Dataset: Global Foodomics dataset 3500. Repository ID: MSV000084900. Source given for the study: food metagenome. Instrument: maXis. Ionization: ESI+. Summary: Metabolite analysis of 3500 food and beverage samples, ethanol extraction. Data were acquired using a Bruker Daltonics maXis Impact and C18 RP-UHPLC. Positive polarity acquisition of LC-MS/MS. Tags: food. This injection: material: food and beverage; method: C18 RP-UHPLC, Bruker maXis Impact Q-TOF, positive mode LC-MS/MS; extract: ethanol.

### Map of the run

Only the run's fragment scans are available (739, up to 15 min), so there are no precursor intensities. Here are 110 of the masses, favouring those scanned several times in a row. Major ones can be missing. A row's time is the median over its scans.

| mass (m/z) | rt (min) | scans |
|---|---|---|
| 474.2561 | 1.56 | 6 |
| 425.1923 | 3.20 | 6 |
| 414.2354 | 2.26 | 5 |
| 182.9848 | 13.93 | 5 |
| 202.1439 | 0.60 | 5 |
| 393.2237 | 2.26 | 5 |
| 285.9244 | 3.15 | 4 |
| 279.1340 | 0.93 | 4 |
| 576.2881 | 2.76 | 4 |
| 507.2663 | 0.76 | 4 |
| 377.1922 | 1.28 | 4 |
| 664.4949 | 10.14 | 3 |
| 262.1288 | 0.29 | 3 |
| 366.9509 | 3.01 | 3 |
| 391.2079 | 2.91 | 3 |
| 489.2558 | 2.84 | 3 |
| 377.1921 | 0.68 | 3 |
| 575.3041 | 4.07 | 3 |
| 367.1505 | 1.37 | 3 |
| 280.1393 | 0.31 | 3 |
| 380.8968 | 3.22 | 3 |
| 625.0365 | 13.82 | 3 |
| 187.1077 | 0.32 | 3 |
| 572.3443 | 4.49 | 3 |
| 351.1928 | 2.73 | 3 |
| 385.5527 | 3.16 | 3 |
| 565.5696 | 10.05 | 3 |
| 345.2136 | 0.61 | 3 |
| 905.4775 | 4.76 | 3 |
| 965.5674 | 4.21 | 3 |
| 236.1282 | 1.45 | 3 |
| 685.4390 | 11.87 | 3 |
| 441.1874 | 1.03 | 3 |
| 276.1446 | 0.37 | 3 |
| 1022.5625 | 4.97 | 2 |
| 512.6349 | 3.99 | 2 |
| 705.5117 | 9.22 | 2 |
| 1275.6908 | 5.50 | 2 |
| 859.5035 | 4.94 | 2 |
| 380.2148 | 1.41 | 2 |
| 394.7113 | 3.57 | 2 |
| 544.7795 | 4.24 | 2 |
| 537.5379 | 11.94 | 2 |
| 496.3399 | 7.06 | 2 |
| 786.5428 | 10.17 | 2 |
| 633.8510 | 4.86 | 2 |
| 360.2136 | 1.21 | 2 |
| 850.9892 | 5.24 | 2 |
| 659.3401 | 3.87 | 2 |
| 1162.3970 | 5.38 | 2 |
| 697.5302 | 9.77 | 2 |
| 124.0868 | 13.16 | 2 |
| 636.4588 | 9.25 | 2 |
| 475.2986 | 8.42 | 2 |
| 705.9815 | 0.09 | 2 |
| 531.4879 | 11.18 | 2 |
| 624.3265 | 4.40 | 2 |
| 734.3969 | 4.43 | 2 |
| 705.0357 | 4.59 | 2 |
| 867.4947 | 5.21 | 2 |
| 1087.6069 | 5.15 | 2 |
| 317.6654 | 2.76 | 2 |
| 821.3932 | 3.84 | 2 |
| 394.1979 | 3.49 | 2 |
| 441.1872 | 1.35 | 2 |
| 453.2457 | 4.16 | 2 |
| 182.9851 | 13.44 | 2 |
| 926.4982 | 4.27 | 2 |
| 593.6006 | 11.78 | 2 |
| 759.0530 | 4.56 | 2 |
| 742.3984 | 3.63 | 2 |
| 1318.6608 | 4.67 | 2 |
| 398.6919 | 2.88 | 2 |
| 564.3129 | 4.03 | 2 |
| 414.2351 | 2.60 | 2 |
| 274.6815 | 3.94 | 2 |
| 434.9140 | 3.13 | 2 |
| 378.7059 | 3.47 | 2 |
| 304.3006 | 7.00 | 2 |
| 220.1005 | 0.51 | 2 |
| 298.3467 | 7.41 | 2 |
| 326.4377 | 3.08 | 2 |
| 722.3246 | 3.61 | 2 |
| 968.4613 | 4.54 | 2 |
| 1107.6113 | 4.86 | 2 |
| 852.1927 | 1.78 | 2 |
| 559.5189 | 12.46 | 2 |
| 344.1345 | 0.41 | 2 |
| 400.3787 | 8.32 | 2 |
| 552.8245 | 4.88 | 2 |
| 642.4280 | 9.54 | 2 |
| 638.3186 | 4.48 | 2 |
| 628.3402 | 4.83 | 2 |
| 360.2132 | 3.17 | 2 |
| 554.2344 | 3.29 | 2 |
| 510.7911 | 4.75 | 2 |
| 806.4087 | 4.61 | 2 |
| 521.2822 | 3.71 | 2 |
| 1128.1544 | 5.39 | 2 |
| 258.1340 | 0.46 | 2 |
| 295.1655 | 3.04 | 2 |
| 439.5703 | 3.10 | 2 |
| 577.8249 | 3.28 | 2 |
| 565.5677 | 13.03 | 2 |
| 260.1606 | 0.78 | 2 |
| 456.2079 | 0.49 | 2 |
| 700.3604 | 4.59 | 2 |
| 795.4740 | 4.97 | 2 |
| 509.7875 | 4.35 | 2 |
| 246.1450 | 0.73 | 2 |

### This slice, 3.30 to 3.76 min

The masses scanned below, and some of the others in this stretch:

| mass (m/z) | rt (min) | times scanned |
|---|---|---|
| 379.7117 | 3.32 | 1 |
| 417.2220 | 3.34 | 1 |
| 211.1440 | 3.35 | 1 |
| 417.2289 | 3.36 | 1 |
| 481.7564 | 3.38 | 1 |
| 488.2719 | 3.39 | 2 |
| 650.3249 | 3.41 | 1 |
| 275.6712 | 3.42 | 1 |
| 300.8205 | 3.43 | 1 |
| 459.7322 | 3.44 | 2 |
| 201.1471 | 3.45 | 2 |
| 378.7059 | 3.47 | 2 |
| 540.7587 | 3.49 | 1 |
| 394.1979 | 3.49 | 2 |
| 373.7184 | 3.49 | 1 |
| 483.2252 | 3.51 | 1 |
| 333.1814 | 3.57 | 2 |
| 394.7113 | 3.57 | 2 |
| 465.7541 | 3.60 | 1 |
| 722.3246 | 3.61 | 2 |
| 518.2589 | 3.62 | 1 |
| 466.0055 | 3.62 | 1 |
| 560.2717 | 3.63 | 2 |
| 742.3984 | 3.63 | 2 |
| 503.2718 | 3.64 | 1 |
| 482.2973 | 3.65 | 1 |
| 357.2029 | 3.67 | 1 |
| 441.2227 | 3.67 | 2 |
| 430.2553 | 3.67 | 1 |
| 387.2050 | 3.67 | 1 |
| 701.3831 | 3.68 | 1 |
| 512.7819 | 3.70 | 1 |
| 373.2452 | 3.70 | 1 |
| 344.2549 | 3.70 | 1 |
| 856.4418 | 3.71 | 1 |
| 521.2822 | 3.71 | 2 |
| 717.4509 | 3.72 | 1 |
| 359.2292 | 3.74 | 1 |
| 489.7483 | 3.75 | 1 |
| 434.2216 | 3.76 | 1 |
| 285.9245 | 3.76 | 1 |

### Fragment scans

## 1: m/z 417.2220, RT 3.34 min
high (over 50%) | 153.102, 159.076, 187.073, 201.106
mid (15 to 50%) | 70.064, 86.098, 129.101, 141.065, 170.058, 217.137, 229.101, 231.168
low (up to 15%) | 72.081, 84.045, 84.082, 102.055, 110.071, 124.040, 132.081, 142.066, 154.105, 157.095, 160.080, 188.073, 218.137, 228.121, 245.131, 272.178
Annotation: Fragments with one fitting formula: 159.076 C6H11N2O3+, 141.065 C6H9N2O2+, 110.071 C5H8N3+, 102.055 C4H8NO2+, 70.064 C4H8N+.

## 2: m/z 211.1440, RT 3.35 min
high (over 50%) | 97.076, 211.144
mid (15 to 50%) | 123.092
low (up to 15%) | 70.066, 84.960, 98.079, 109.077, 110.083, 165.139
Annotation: Neutral losses: CH2O2 to 165.139. Likely formula C11H18N2O2 ([M+H]+, ion C11H19N2O2+). A better scan would help confirm this. Confidence 0.87.

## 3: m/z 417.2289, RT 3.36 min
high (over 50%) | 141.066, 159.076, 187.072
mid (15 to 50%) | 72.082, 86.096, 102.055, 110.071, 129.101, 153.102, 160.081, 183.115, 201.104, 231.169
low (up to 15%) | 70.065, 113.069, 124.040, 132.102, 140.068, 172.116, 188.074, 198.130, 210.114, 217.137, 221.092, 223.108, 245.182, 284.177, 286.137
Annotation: Fragments with one fitting formula: 159.076 C6H11N2O3+, 153.102 C8H13N2O+, 141.066 C6H9N2O2+, 110.071 C5H8N3+, 102.055 C4H8NO2+.

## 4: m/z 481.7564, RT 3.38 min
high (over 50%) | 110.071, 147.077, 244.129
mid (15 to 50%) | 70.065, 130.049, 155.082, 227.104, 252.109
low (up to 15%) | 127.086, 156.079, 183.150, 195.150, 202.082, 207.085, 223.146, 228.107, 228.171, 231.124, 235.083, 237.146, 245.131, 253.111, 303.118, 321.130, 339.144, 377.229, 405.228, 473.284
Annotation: Fragments with one fitting formula: 155.082 C7H11N2O2+, 147.077 C5H11N2O3+, 127.086 C6H11N2O+, 110.071 C5H8N3+, 70.065 C4H8N+.

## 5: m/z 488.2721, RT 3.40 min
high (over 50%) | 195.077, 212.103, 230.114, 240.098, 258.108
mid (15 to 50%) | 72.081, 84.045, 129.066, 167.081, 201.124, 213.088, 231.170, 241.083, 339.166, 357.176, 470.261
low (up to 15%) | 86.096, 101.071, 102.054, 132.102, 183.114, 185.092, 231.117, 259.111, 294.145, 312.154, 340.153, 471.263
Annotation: Likely formula C21H37N5O8 ([M+H]+, ion C21H38N5O8+). Confidence 0.98.
Candidates for C21H37N5O8 [M+H]+, with the chance of each: CC(C)CC(NC(=O)C(NC(=O)C(CCC(=O)O)NC(=O)C(N)CCC(N)=O)C(C)C)C(=O)O (in silico): 8% | CCC(C)C(NC(=O)C(NC(=O)C(CCC(=O)O)NC(=O)C(N)CCC(N)=O)C(C)C)C(=O)O (in silico): 5% | other: 87%

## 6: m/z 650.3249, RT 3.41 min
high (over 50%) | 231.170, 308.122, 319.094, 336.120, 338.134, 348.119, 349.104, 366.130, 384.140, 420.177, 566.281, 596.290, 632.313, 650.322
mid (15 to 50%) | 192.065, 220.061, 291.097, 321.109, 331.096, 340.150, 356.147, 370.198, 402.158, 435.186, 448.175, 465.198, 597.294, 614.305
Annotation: Neutral losses: H2O to 632.313.

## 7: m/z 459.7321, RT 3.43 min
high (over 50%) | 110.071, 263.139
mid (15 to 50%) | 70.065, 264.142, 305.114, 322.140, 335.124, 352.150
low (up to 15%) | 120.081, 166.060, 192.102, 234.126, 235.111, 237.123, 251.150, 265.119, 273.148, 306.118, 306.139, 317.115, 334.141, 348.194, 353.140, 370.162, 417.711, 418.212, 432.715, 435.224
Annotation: Fragments with one fitting formula: 120.081 C8H10N+, 110.071 C5H8N3+, 70.065 C4H8N+.

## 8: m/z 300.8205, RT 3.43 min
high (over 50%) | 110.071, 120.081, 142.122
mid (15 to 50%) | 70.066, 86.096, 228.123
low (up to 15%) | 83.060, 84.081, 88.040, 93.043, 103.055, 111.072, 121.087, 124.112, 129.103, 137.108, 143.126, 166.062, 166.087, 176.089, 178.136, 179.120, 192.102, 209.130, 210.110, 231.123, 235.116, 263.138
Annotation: Fragments with one fitting formula: 88.040 C3H6NO2+, 86.096 C5H12N+, 84.081 C5H10N+, 83.060 C4H7N2+, 70.066 C4H8N+.

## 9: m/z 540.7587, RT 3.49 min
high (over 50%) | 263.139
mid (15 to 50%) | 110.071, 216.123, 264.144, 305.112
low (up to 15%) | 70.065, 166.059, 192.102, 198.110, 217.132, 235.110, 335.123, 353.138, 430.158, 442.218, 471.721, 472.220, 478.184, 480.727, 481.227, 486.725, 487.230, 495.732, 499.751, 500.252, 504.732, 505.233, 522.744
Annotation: Fragments with one fitting formula: 110.071 C5H8N3+, 70.065 C4H8N+.

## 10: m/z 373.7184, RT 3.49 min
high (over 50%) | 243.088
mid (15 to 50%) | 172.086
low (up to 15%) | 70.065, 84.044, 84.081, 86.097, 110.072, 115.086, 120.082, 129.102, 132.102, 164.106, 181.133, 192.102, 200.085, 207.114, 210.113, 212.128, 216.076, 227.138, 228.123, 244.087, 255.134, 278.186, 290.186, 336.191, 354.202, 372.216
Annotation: Fragments with one fitting formula: 132.102 C6H14NO2+, 129.102 C6H13N2O+, 84.081 C5H10N+, 84.044 C4H6NO+, 70.065 C4H8N+.

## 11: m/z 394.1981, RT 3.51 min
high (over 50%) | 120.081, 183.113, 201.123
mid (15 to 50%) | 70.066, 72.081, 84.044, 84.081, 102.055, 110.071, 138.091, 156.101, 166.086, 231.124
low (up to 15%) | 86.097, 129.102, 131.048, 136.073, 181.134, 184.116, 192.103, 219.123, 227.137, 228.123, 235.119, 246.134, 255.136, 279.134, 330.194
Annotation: Characteristic ions: 120.081 phenylalanine immonium. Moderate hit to Glu-Val-Phe, CC(C)C(NC(=O)C(N)CCC(=O)O)C(=O)NC(Cc1ccccc1)C(=O)O; C19H27N3O6 as [M+H]+. The formula is firmer than the structure. (Polypeptides)

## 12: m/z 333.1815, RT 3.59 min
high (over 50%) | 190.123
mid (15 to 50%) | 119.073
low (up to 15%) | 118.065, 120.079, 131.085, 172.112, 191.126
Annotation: Assigned product ions: 190.123 C12H16NO+, 172.112 C12H14N+. Likely formula C18H24N2O4 ([M+H]+, ion C18H25N2O4+). Confidence 0.98. Class: Carboxylic acids and derivatives.

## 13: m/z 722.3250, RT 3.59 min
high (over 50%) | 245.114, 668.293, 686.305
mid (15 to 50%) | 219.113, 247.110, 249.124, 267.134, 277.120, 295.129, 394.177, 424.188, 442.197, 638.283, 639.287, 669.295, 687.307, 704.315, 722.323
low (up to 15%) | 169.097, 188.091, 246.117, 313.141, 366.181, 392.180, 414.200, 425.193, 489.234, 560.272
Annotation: Fragments: 704.315 C40H40F2N7O3+, 686.305 C40H38F2N7O2+, 668.293 C40H36F2N7O+. C40H42F2N7O4+ fits the precursor's mass; [M+H]+ of C40H41F2N7O4. Structure not assigned.

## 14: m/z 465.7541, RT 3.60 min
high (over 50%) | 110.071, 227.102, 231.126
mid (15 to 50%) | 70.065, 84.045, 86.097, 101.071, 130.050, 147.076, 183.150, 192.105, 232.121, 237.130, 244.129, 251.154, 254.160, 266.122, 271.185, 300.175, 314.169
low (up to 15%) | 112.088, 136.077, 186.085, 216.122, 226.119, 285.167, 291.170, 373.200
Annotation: Fragments with one fitting formula: 147.076 C5H11N2O3+, 130.050 C5H8NO3+, 101.071 C4H9N2O+, 86.097 C5H12N+, 70.065 C4H8N+.

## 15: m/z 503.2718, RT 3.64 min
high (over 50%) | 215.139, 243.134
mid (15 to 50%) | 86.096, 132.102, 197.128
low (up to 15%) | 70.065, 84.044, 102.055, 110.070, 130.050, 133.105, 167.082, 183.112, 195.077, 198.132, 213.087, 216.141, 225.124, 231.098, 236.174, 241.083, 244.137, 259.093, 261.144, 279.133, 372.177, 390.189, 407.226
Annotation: Peaks explained: 243.134 C11H19N2O4+, 215.139 C10H19N2O3+, 197.128 C10H17N2O2+, 86.096 C5H12N+. [M+H]+ of C22H38N4O9; a weak lead is CC(C)CC(N)C(=O)NC(CCC(=O)O)C(=O)NC(CCC(=O)O)C(=O)NC(CC(C)C)C(=O)O or something close to it. Confidence 0.52. Class: Polypeptides.
Candidates for C22H38N4O9 [M+H]+, with the chance of each: CC(C)CC(N)C(=O)NC(CCC(=O)O)C(=O)NC(CCC(=O)O)C(=O)NC(CC(C)C)C(=O)O: 34% | other: 66%

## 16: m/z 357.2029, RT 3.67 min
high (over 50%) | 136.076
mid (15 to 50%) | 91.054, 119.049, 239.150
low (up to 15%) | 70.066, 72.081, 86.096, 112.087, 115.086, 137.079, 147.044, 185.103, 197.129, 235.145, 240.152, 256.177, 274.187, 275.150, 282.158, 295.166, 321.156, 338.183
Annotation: Fragments with one fitting formula: 136.076 C8H10NO+, 112.087 C5H10N3+, 91.054 C7H7+. Ranked ion formulas (unconfirmed): C17H29N2O6+, score 0.08.

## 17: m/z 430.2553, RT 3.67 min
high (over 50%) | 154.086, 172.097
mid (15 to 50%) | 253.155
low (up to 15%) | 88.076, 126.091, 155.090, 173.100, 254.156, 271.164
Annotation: Likely formula C20H35N3O7 ([M+H]+, ion C20H36N3O7+). Confidence 0.90. Class: Fatty Acyls. A better scan would help confirm this.
Candidates for C20H35N3O7 [M+H]+, with the chance of each: CCCCCCCC(=O)NC(COC1OC(CO)C(O)C(O)C1O)Cc1cnc[nH]1 (in silico): 18% | other: 82%

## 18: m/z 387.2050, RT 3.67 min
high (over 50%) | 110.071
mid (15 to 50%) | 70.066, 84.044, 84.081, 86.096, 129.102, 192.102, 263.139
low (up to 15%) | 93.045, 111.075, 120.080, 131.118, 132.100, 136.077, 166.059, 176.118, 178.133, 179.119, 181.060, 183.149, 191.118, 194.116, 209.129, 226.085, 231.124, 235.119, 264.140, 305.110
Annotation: Fragments with one fitting formula: 129.102 C6H13N2O+, 110.071 C5H8N3+, 86.096 C5H12N+, 84.081 C5H10N+, 70.066 C4H8N+.

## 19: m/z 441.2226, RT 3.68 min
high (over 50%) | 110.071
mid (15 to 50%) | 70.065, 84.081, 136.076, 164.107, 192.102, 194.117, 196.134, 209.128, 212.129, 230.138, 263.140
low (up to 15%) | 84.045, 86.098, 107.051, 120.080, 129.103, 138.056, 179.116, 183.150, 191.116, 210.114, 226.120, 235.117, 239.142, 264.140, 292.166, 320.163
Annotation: Fragments with one fitting formula: 164.107 C10H14NO+, 136.076 C8H10NO+, 110.071 C5H8N3+, 84.081 C5H10N+, 70.065 C4H8N+.

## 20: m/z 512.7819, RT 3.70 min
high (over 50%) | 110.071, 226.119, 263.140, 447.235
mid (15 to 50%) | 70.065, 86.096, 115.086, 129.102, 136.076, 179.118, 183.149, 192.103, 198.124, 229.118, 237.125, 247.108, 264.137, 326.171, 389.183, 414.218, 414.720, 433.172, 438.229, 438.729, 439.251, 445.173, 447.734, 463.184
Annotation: Fragments with one fitting formula: 136.076 C8H10NO+, 129.102 C6H13N2O+, 115.086 C5H11N2O+, 110.071 C5H8N3+, 70.065 C4H8N+.

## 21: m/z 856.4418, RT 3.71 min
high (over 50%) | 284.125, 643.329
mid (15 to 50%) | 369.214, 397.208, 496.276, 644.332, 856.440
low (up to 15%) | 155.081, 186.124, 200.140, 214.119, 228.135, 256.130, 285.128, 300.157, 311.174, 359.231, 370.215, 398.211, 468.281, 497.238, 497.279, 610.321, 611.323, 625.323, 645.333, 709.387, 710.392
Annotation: Assigned product ions: 228.135 C10H18N3O3+, 214.119 C9H16N3O3+, 200.140 C9H18N3O2+, 186.124 C8H16N3O2+, 155.081 C7H11N2O2+. Likely formula C37H61N9O14 ([M+H]+, ion C37H62N9O14+). Confidence 0.85. Class: Carboxylic acids and derivatives.
Candidates for C37H61N9O14 [M+H]+, with the chance of each: CCC(C)C(NC(=O)C(CCC(=O)O)NC(=O)CNC(=O)C1CCCN1C(=O)C(NC(=O)C(N)CC(N)=O)C(C)C)C(=O)NC(C(=O)NC(CCC(=O)O)C(=O)O)C(C)C (in silico): 7% | CC(C)CC(NC(=O)C(CCC(=O)O)NC(=O)CNC(=O)C1CCCN1C(=O)C(NC(=O)C(N)CC(N)=O)C(C)C)C(=O)NC(C(=O)NC(CCC(=O)O)C(=O)O)C(C)C (in silico): 4% | other: 89%

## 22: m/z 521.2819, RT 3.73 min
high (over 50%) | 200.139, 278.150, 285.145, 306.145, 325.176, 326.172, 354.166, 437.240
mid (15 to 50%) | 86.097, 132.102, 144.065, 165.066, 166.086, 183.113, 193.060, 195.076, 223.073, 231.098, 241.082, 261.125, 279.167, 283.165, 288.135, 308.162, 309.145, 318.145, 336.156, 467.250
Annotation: Neutral losses: 3 H2O to 467.250. Fragments with one fitting formula: 144.065 C6H10NO3+, 132.102 C6H14NO2+, 86.097 C5H12N+.

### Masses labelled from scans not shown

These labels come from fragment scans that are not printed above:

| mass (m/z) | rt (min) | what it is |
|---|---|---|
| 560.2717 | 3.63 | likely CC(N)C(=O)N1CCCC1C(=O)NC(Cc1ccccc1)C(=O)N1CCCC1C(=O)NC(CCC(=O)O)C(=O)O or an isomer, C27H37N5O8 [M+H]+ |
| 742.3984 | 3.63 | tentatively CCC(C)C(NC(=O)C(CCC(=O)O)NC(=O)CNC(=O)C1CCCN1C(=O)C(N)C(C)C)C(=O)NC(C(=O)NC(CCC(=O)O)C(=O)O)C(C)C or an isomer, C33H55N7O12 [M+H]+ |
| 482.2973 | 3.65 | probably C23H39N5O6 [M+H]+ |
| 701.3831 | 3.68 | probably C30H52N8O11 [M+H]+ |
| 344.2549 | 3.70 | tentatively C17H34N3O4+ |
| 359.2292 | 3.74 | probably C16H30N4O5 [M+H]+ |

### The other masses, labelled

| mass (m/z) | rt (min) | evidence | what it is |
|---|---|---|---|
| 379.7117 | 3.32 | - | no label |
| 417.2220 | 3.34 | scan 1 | no label |
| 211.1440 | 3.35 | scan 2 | probably C11H18N2O2 [M+H]+ |
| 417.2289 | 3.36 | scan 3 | no label |
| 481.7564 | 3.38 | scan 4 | no label |
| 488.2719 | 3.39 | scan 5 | probably C21H37N5O8 [M+H]+ |
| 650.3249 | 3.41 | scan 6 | no label |
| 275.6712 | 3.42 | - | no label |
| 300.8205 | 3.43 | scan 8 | no label |
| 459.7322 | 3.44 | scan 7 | no label |
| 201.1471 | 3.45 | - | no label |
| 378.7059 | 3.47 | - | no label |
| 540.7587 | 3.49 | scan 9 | no label |
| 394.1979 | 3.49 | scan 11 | tentatively Glu-Val-Phe or an isomer, C19H27N3O6 [M+H]+ |
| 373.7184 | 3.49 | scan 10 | no label |
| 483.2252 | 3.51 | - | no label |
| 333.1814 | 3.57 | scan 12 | probably C18H24N2O4 [M+H]+ |
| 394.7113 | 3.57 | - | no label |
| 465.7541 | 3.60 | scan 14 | no label |
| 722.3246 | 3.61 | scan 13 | probably C40H41F2N7O4 [M+H]+ |
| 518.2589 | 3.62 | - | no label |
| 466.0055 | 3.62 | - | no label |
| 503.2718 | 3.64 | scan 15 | tentatively CC(C)CC(N)C(=O)NC(CCC(=O)O)C(=O)NC(CCC(=O)O)C(=O)NC(CC(C)C)C(=O)O or an isomer, C22H38N4O9 [M+H]+ |
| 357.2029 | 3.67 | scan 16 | no label |
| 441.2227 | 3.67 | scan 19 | no label |
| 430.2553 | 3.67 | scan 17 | probably C20H35N3O7 [M+H]+ |
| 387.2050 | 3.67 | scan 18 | no label |
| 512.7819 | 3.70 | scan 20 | no label |
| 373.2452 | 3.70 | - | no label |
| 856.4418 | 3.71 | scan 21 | probably C37H61N9O14 [M+H]+ |
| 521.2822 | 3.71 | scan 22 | no label |
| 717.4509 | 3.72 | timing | probably [2M+H]+ of the molecule that gives 359.2292 (C16H30N4O5) |
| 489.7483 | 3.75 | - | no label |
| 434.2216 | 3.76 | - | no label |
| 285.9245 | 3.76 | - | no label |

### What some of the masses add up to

- At 3.74 min, 2 masses probably come from one molecule, C16H30N4O5: 359.2292 [M+H]+ and 717.4509 [2M+H]+.